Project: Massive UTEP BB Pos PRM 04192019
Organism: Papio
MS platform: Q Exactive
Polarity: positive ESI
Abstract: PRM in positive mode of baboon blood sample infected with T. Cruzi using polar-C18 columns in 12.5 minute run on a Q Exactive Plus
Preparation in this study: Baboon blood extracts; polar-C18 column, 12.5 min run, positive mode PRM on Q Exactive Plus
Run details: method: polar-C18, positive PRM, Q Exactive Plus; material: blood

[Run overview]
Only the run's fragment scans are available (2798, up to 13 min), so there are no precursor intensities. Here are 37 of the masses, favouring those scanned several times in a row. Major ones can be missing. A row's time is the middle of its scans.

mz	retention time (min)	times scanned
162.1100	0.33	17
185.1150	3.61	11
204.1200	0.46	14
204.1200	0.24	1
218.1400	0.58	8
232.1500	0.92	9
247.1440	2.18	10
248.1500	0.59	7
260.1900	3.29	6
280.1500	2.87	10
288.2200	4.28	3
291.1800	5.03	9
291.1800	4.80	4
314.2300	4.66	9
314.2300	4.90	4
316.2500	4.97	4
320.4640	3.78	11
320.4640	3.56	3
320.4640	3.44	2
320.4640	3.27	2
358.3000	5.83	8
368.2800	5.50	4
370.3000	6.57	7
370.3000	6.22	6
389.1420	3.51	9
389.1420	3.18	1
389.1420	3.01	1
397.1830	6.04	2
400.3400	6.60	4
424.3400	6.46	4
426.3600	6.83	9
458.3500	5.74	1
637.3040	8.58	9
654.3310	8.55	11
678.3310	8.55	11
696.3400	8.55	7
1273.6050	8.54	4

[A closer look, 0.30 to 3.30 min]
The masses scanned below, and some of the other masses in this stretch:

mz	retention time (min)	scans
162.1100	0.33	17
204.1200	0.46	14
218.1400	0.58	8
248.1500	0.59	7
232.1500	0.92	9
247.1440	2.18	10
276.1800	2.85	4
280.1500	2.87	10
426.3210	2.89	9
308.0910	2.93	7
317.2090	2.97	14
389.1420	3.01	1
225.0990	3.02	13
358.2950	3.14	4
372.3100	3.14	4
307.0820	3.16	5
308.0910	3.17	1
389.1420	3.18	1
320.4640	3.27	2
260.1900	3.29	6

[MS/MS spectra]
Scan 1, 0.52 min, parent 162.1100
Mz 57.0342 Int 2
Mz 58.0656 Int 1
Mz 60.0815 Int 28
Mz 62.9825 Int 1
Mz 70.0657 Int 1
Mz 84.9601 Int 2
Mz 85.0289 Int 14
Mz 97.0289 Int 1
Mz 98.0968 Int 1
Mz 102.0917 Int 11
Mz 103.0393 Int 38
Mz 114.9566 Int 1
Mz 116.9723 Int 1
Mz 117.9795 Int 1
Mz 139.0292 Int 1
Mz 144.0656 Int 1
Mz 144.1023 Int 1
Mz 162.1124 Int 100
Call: Composition C7H16NO3+; not identified further. Confidence 0.92.
Fragment ions: m/z 57.0342 C3H5O+ loss of C4H11NO2; m/z 60.0815 C3H10N+ loss of C4H6O3; m/z 85.0289 C4H5O2+; m/z 102.0917 C5H12NO+ loss of C2H4O2; m/z 103.0393 C4H7O3+ loss of C3H9N; m/z 162.1124 C7H16NO3+ (precursor)

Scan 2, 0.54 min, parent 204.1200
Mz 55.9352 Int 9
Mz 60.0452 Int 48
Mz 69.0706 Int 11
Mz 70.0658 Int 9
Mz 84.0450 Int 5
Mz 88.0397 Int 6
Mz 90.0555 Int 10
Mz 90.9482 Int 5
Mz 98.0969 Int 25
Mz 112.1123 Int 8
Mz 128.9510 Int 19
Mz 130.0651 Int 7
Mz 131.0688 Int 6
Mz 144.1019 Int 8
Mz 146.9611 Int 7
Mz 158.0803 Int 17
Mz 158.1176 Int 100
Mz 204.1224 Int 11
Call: Composition C9H18NO4+; not identified further. Confidence 0.92. Class: Carboxylic acids and derivatives.
Fragment ions: m/z 60.0452 C2H6NO+ loss of C7H12O3; m/z 69.0706 C5H9+ loss of C4H9NO4; m/z 70.0658 C4H8N+ loss of C5H10O4; m/z 84.0450 C4H6NO+ loss of C5H12O3; m/z 88.0397 C3H6NO2+ loss of C6H12O2; m/z 90.0555 C3H8NO2+ loss of C6H10O2; m/z 98.0969 C6H12N+ loss of C3H6O4; m/z 112.1123 C7H14N+ loss of C2H4O4; m/z 144.1019 C7H14NO2+ loss of C2H4O2; m/z 158.0803 C7H12NO3+ loss of C2H6O; m/z 158.1176 C8H16NO2+ loss of CH2O2; m/z 204.1224 C9H18NO4+ (precursor)

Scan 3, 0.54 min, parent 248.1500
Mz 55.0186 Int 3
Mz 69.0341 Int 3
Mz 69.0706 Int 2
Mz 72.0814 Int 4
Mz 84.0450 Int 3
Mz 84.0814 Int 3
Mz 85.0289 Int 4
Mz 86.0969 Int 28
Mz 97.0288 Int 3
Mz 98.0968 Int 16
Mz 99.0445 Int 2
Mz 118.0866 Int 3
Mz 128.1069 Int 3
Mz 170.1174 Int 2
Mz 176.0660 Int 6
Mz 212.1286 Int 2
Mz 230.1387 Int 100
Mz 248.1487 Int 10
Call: Ion C11H22NO5+, likely [M+H]+ of C11H21NO5; structure open. Confidence 0.98.
Fragment ions: m/z 85.0289 C4H5O2+ loss of C7H17NO3; m/z 86.0969 C5H12N+ loss of C6H10O5; m/z 98.0968 C6H12N+ loss of C5H10O5; m/z 230.1387 C11H20NO4+ loss of H2O; m/z 248.1487 C11H22NO5+ (precursor)
Ranked candidates for C11H21NO5 [M+H]+: OCC1OC(O)(CN2CCCCC2)C(O)C1O 12%; 2-(hydroxymethyl)-6-piperidin-1-yloxane-3,4,5-triol, OCC1OC(N2CCCCC2)C(O)C(O)C1O 5%; other 83%

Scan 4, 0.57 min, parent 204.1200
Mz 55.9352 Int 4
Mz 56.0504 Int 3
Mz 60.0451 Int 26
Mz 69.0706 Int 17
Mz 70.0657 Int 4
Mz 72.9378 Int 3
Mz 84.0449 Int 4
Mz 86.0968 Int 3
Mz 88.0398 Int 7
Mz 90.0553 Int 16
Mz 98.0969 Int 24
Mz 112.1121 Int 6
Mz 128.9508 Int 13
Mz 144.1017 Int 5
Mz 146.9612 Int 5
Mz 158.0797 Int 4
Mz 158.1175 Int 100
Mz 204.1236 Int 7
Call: Composition C9H18NO4+; not identified further. Confidence 0.92.
Fragment ions: m/z 60.0451 C2H6NO+ loss of C7H12O3; m/z 69.0706 C5H9+ loss of C4H9NO4; m/z 70.0657 C4H8N+ loss of C5H10O4; m/z 84.0449 C4H6NO+ loss of C5H12O3; m/z 88.0398 C3H6NO2+ loss of C6H12O2; m/z 90.0553 C3H8NO2+ loss of C6H10O2; m/z 98.0969 C6H12N+ loss of C3H6O4; m/z 112.1121 C7H14N+ loss of C2H4O4; m/z 144.1017 C7H14NO2+ loss of C2H4O2; m/z 158.1175 C8H16NO2+ loss of CH2O2; m/z 204.1236 C9H18NO4+ (precursor)

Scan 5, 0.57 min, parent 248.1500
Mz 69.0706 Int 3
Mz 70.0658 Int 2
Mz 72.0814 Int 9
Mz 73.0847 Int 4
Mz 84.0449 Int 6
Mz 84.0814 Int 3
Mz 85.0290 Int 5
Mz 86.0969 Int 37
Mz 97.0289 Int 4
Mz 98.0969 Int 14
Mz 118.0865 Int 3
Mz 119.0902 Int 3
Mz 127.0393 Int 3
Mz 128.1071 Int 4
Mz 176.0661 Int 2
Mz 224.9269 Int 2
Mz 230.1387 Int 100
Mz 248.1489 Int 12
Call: Ion C11H22NO5+, likely [M+H]+ of C11H21NO5; structure open. Confidence 0.97.
Fragment ions: m/z 72.0814 C4H10N+ loss of C7H12O5; m/z 84.0449 C4H6NO+ loss of C7H16O4; m/z 85.0290 C4H5O2+ loss of C7H17NO3; m/z 86.0969 C5H12N+ loss of C6H10O5; m/z 97.0289 C5H5O2+; m/z 98.0969 C6H12N+ loss of C5H10O5; m/z 128.1071 C7H14NO+ loss of C4H8O4; m/z 230.1387 C11H20NO4+ loss of H2O; m/z 248.1489 C11H22NO5+ (precursor)
Ranked candidates for C11H21NO5 [M+H]+: OCC1OC(O)(CN2CCCCC2)C(O)C1O 12%; 2-(hydroxymethyl)-6-piperidin-1-yloxane-3,4,5-triol, OCC1OC(N2CCCCC2)C(O)C(O)C1O 5%; other 83%

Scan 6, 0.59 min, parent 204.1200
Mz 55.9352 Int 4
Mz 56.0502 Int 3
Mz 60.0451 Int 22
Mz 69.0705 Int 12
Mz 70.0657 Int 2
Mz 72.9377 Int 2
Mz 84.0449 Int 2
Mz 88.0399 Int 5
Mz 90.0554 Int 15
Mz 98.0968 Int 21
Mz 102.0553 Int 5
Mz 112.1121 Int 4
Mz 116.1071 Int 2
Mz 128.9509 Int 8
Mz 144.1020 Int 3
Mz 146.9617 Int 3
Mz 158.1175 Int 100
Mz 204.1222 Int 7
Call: Composition C9H18NO4+; not identified further. Confidence 0.92. Class: Carboxylic acids and derivatives.
Fragment ions: m/z 60.0451 C2H6NO+ loss of C7H12O3; m/z 69.0705 C5H9+ loss of C4H9NO4; m/z 88.0399 C3H6NO2+ loss of C6H12O2; m/z 90.0554 C3H8NO2+ loss of C6H10O2; m/z 98.0968 C6H12N+ loss of C3H6O4; m/z 102.0553 C4H8NO2+ loss of C5H10O2; m/z 112.1121 C7H14N+ loss of C2H4O4; m/z 158.1175 C8H16NO2+ loss of CH2O2; m/z 204.1222 C9H18NO4+ (precursor)

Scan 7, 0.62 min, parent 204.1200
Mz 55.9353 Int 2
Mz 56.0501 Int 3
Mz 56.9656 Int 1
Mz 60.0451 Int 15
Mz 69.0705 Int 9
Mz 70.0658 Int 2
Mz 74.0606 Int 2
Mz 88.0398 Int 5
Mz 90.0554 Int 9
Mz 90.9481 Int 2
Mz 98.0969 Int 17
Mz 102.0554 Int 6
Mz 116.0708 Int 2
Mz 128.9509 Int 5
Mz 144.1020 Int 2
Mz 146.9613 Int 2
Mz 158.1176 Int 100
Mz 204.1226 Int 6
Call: Composition C9H18NO4+; not identified further. Confidence 0.92. Class: Carboxylic acids and derivatives.
Fragment ions: m/z 60.0451 C2H6NO+ loss of C7H12O3; m/z 69.0705 C5H9+ loss of C4H9NO4; m/z 88.0398 C3H6NO2+ loss of C6H12O2; m/z 90.0554 C3H8NO2+ loss of C6H10O2; m/z 98.0969 C6H12N+ loss of C3H6O4; m/z 102.0554 C4H8NO2+ loss of C5H10O2; m/z 158.1176 C8H16NO2+ loss of CH2O2; m/z 204.1226 C9H18NO4+ (precursor)

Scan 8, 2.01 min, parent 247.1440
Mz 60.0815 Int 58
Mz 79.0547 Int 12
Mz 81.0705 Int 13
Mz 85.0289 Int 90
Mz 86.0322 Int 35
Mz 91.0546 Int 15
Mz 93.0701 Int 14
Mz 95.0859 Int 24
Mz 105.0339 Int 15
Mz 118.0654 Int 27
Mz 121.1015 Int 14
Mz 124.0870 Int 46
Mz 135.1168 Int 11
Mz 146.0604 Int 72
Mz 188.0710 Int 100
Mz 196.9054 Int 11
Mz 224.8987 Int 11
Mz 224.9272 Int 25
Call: Composition C14H19N2O2+; not identified further. Confidence 1.00.
Fragment ions: m/z 60.0815 C3H10N+ loss of C11H9NO2; m/z 79.0547 C6H7+ loss of C8H12N2O2; m/z 81.0705 C6H9+ loss of C8H10N2O2; m/z 85.0289 C4H5O2+ loss of C10H14N2; m/z 91.0546 C7H7+ loss of C7H12N2O2; m/z 93.0701 C7H9+ loss of C7H10N2O2; m/z 95.0859 C7H11+ loss of C7H8N2O2; m/z 105.0339 C7H5O+ loss of C7H14N2O; m/z 118.0654 C8H8N+ loss of C6H11NO2; m/z 121.1015 C9H13+ loss of C5H6N2O2; m/z 135.1168 C10H15+ loss of C4H4N2O2; m/z 146.0604 C9H8NO+ loss of C5H11NO; m/z 188.0710 C11H10NO2+ loss of C3H9N

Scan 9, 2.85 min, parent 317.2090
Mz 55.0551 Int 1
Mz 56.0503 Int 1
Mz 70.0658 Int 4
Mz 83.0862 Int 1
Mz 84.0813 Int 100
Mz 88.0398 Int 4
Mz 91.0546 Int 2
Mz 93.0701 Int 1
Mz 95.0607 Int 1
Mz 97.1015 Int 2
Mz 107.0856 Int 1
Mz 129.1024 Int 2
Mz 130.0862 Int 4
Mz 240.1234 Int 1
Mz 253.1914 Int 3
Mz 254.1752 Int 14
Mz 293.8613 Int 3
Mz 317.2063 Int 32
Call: Ion C15H29N2O5+, likely [M+H]+ of C15H28N2O5; structure open. Confidence 0.98. Class: Carboxylic acids and derivatives.
Fragment ions: m/z 70.0658 C4H8N+; m/z 84.0813 C5H10N+; m/z 130.0862 C6H12NO2+ loss of C9H17NO3; m/z 254.1752 C14H24NO3+ loss of CH5NO2; m/z 317.2063 C15H29N2O5+ (precursor)
Ranked candidates for C15H28N2O5 [M+H]+: 9-[[(5S)-5-amino-5-carboxypentyl]amino]-9-oxononanoic acid, NC(CCCCNC(=O)CCCCCCCC(=O)O)C(=O)O 34%; 9-[[(1S)-5-amino-1-carboxypentyl]amino]-9-oxononanoic acid, NCCCCC(NC(=O)CCCCCCCC(=O)O)C(=O)O (in silico) 13%; other 53%

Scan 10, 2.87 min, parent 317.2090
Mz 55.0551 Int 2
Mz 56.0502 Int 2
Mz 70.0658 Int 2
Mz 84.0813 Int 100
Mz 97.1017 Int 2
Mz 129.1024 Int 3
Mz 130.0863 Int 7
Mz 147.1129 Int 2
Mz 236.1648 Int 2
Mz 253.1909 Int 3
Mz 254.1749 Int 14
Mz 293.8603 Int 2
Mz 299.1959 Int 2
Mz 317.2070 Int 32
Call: Ion C15H29N2O5+, likely [M+H]+ of C15H28N2O5; structure open. Confidence 1.00.
Fragment ions: m/z 84.0813 C5H10N+; m/z 130.0863 C6H12NO2+ loss of C9H17NO3; m/z 254.1749 C14H24NO3+ loss of CH5NO2; m/z 317.2070 C15H29N2O5+ (precursor)
Ranked candidates for C15H28N2O5 [M+H]+: 9-[[(5S)-5-amino-5-carboxypentyl]amino]-9-oxononanoic acid, NC(CCCCNC(=O)CCCCCCCC(=O)O)C(=O)O 34%; 9-[[(1S)-5-amino-1-carboxypentyl]amino]-9-oxononanoic acid, NCCCCC(NC(=O)CCCCCCCC(=O)O)C(=O)O (in silico) 13%; other 53%

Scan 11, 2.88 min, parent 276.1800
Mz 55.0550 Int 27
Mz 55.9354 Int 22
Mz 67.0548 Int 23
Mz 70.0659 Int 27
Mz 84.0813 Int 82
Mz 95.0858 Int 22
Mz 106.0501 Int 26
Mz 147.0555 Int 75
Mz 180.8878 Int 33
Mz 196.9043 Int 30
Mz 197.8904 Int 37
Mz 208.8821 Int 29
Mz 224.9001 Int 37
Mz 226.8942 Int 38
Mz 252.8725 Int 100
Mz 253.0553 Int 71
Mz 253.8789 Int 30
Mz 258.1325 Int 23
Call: Composition C13H26NO5+; not identified further. A better scan would help confirm this.

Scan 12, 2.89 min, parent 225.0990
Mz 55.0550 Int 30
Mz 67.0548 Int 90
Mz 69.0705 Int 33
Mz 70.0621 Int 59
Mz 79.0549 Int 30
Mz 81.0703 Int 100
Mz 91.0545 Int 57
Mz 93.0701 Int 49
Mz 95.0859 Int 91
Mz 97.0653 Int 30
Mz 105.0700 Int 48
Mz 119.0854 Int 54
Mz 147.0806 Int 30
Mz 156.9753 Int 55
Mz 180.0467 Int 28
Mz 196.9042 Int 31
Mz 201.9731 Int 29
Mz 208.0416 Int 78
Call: Low-mass fragments fit 105.0700 C8H9+, 95.0859 C7H11+, 93.0701 C7H9+, 91.0545 C7H7+, 81.0703 C6H9+, 79.0549 C6H7+, 69.0705 C5H9+, 67.0548 C5H7+, 55.0550 C4H7+. Formula candidates: C9H13N4O3+, score 0.21.

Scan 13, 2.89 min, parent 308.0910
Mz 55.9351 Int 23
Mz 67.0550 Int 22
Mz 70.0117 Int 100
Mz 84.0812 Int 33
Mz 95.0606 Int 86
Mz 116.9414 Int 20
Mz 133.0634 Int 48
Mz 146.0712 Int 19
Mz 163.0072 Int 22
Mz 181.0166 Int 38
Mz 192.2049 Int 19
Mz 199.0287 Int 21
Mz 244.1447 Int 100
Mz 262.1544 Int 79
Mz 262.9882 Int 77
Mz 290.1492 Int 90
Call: Low-mass fragments fit 95.0606 C5H7N2+, 84.0812 C5H10N+, 67.0550 C5H7+.

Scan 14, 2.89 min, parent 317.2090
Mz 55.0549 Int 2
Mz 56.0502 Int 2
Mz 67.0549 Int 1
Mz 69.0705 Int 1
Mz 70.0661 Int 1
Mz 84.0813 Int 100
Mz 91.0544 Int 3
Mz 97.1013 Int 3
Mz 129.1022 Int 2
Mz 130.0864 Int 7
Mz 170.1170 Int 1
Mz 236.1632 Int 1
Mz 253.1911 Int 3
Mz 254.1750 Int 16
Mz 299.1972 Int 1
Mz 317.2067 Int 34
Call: Ion C15H29N2O5+, likely [M+H]+ of C15H28N2O5; structure open. Confidence 1.00. Class: Carboxylic acids and derivatives.
Fragment ions: m/z 84.0813 C5H10N+; m/z 130.0864 C6H12NO2+ loss of C9H17NO3; m/z 254.1750 C14H24NO3+ loss of CH5NO2; m/z 317.2067 C15H29N2O5+ (precursor)
Ranked candidates for C15H28N2O5 [M+H]+: 9-[[(5S)-5-amino-5-carboxypentyl]amino]-9-oxononanoic acid, NC(CCCCNC(=O)CCCCCCCC(=O)O)C(=O)O 34%; 9-[[(1S)-5-amino-1-carboxypentyl]amino]-9-oxononanoic acid, NCCCCC(NC(=O)CCCCCCCC(=O)O)C(=O)O (in silico) 13%; other 53%

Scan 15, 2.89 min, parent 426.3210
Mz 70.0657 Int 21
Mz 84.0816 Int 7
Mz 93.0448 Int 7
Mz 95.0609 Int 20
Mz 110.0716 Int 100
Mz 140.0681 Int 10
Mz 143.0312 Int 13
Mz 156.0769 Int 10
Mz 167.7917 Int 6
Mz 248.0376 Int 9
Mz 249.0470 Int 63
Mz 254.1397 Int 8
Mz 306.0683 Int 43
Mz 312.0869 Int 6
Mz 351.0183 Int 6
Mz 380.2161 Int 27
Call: Low-mass fragments fit 95.0609 C5H7N2+, 84.0816 C5H10N+, 70.0657 C4H8N+.

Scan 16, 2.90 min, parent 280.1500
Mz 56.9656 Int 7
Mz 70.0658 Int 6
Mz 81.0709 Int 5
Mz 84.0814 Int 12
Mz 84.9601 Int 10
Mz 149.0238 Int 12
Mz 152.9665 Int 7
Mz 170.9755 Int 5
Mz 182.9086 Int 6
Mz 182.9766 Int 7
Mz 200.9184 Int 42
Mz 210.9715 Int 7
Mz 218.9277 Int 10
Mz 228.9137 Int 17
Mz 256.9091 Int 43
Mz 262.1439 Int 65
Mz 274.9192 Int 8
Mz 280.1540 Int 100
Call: Reads as inorganic or metal-containing ion. A better scan would help confirm this. Confidence 0.78.

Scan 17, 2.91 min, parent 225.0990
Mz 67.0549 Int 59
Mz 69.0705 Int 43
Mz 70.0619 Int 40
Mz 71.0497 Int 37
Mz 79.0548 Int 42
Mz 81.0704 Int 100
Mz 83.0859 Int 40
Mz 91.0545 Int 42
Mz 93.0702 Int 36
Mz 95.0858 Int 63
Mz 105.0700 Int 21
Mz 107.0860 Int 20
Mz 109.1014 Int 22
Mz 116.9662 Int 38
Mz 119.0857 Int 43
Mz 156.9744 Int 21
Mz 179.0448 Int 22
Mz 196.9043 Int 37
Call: Low-mass fragments fit 119.0857 C9H11+, 109.1014 C8H13+, 107.0860 C8H11+, 105.0700 C8H9+, 95.0858 C7H11+, 93.0702 C7H9+, 91.0545 C7H7+, 83.0859 C6H11+, 81.0704 C6H9+, 79.0548 C6H7+, 69.0705 C5H9+, 67.0549 C5H7+. Formula candidates: C9H13N4O3+, score 0.19.

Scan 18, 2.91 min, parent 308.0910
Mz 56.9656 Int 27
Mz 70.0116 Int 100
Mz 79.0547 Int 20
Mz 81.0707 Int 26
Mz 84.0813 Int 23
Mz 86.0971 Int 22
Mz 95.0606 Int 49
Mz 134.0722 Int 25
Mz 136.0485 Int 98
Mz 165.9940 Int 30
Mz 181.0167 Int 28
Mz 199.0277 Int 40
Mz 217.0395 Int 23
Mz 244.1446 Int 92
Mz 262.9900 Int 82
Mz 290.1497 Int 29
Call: Low-mass fragments fit 95.0606 C5H7N2+, 86.0971 C5H12N+, 84.0813 C5H10N+, 81.0707 C6H9+, 79.0547 C6H7+.

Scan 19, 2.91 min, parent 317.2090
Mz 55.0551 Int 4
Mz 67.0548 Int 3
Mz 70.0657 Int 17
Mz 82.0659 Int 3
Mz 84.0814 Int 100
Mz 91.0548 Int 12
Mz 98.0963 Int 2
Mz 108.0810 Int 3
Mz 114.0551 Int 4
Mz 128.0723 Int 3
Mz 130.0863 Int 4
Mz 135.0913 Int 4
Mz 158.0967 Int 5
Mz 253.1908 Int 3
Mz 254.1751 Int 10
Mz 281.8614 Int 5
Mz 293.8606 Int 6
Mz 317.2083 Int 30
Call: Low-mass fragments fit 91.0548 C7H7+, 84.0814 C5H10N+, 70.0657 C4H8N+.

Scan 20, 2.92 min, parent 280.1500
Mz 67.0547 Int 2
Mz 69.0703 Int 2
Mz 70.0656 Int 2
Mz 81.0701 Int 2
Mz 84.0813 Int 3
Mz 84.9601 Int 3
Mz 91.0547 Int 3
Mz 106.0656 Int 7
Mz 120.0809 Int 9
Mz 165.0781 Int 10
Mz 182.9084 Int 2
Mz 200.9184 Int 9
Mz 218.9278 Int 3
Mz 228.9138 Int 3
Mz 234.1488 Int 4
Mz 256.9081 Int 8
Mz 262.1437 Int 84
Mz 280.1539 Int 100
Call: Reads as inorganic or metal-containing ion. A better scan would help confirm this. Confidence 0.78.

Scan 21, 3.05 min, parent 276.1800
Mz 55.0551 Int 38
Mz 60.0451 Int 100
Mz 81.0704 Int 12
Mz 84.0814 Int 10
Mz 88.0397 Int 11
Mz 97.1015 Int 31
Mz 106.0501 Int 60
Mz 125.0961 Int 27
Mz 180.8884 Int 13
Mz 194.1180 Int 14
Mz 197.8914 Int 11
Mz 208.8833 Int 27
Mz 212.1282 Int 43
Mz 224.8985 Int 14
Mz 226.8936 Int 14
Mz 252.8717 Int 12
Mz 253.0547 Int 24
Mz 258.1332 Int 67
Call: Ion C13H26NO5+, likely [M+H]+ of C13H25NO5; structure open. Confidence 0.95.
Fragment ions: m/z 55.0551 C4H7+; m/z 60.0451 C2H6NO+; m/z 81.0704 C6H9+ loss of C7H17NO5; m/z 84.0814 C5H10N+ loss of C8H16O5; m/z 88.0397 C3H6NO2+ loss of C10H20O3; m/z 97.1015 C7H13+ loss of C6H13NO5; m/z 106.0501 C3H8NO3+ loss of C10H18O2; m/z 125.0961 C8H13O+ loss of C5H13NO4; m/z 194.1180 C11H16NO2+; m/z 212.1282 C11H18NO3+
Ranked candidates for C13H25NO5 [M+H]+: 3-hydroxydecanoyl serine, CCCCCCCC(O)CC(=O)NC(CO)C(=O)O 23%; other 77%

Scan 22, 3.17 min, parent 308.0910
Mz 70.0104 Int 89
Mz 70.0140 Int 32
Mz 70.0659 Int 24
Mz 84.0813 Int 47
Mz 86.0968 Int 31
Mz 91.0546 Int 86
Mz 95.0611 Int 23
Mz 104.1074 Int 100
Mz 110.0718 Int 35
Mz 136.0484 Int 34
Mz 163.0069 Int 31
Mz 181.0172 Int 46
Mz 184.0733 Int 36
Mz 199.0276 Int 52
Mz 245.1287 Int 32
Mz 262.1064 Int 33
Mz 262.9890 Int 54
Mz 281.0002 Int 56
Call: Low-mass fragments fit 104.1074 C5H14NO+, 95.0611 C5H7N2+, 91.0546 C7H7+, 86.0968 C5H12N+, 84.0813 C5H10N+, 70.0659 C4H8N+.

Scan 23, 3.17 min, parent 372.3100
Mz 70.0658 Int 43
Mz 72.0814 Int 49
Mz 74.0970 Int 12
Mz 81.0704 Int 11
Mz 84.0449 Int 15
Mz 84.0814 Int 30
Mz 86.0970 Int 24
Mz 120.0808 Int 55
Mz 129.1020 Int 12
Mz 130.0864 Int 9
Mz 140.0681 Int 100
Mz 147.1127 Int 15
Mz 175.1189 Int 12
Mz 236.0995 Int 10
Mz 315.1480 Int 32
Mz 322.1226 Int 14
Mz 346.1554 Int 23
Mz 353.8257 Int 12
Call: Best ion formula, uncertain: C21H42NO4+. A better scan would help confirm this. Confidence 0.71.
Fragment ions: m/z 70.0658 C4H8N+; m/z 72.0814 C4H10N+; m/z 74.0970 C4H12N+; m/z 81.0704 C6H9+; m/z 84.0449 C4H6NO+; m/z 84.0814 C5H10N+; m/z 86.0970 C5H12N+; m/z 120.0808 C8H10N+; m/z 130.0864 C6H12NO2+

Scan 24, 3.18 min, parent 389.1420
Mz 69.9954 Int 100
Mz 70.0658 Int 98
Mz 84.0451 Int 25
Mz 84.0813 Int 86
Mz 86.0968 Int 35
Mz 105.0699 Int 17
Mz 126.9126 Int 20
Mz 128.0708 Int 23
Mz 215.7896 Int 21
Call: Low-mass fragments fit 86.0968 C5H12N+, 84.0813 C5H10N+, 84.0451 C4H6NO+, 70.0658 C4H8N+.

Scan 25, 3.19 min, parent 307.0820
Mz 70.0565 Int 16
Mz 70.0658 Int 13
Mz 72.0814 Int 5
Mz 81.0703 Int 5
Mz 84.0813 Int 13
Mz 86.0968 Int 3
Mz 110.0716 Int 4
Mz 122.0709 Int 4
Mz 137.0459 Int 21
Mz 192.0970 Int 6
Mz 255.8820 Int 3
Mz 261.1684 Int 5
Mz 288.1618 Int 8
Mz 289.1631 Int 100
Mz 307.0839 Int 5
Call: Low-mass fragments fit 84.0813 C5H10N+, 70.0658 C4H8N+.

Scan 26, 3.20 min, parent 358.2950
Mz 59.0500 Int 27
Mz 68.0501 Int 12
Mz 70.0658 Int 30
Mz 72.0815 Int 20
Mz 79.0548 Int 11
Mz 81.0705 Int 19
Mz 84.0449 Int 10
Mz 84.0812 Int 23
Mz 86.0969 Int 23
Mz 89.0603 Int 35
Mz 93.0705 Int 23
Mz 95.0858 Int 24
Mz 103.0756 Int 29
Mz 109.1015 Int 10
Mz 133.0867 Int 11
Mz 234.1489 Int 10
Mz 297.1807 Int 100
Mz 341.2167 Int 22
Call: Best ion formula, uncertain: C20H40NO4+. A better scan would help confirm this. Confidence 0.85.
Fragment ions: m/z 59.0500 C3H7O+; m/z 79.0548 C6H7+; m/z 81.0705 C6H9+; m/z 93.0705 C7H9+; m/z 95.0858 C7H11+; m/z 103.0756 C5H11O2+; m/z 109.1015 C8H13+

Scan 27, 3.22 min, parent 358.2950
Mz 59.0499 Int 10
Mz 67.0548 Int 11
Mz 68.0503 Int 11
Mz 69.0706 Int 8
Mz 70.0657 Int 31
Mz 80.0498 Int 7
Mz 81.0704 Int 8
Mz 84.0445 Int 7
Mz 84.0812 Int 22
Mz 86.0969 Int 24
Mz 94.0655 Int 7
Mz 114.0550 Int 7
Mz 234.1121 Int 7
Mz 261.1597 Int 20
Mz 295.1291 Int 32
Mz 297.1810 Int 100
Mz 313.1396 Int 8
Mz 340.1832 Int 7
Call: Best ion formula, uncertain: C20H40NO4+. A better scan would help confirm this. Some main peaks are unassigned, so the spectrum may be mixed.

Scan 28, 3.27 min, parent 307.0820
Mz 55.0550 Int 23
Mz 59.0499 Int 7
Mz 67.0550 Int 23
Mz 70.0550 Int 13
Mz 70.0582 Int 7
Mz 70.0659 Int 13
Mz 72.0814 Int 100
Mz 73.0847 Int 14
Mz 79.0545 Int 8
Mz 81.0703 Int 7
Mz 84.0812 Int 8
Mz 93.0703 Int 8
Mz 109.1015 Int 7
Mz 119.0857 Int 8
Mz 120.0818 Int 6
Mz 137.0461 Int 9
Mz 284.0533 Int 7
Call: Low-mass fragments fit 120.0818 C8H10N+, 119.0857 C9H11+, 109.1015 C8H13+, 93.0703 C7H9+, 84.0812 C5H10N+, 81.0703 C6H9+, 79.0545 C6H7+, 72.0814 C4H10N+, 70.0659 C4H8N+, 67.0550 C5H7+, 59.0499 C3H7O+, 55.0550 C4H7+. Formula candidates: C16H11N4O3+, score 0.18.

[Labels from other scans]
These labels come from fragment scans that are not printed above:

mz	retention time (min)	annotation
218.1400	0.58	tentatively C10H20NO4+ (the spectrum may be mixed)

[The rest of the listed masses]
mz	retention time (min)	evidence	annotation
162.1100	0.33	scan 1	C7H16NO3+
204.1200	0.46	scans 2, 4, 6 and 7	C9H18NO4+
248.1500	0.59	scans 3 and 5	probably C11H21NO5 [M+H]+
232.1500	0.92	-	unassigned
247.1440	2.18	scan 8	C14H19N2O2+
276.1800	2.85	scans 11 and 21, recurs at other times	probably C13H25NO5 [M+H]+ (perhaps background, or a peak's tail)
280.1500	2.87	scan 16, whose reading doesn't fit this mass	unassigned
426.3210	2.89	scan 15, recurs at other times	unassigned (perhaps background, or a peak's tail)
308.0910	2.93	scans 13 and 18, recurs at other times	unassigned (perhaps background, or a peak's tail)
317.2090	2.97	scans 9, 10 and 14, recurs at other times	probably C15H28N2O5 [M+H]+ (perhaps background, or a peak's tail)
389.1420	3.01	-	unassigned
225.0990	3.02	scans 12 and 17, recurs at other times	unassigned (perhaps background, or a peak's tail)
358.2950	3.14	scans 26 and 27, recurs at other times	tentatively C20H40NO4+ (perhaps background, or a peak's tail)
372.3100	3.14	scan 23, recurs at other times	tentatively C21H42NO4+ (perhaps background, or a peak's tail)
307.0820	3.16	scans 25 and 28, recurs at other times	unassigned (perhaps background, or a peak's tail)
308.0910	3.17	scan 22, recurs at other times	unassigned (perhaps background, or a peak's tail)
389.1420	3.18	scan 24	unassigned
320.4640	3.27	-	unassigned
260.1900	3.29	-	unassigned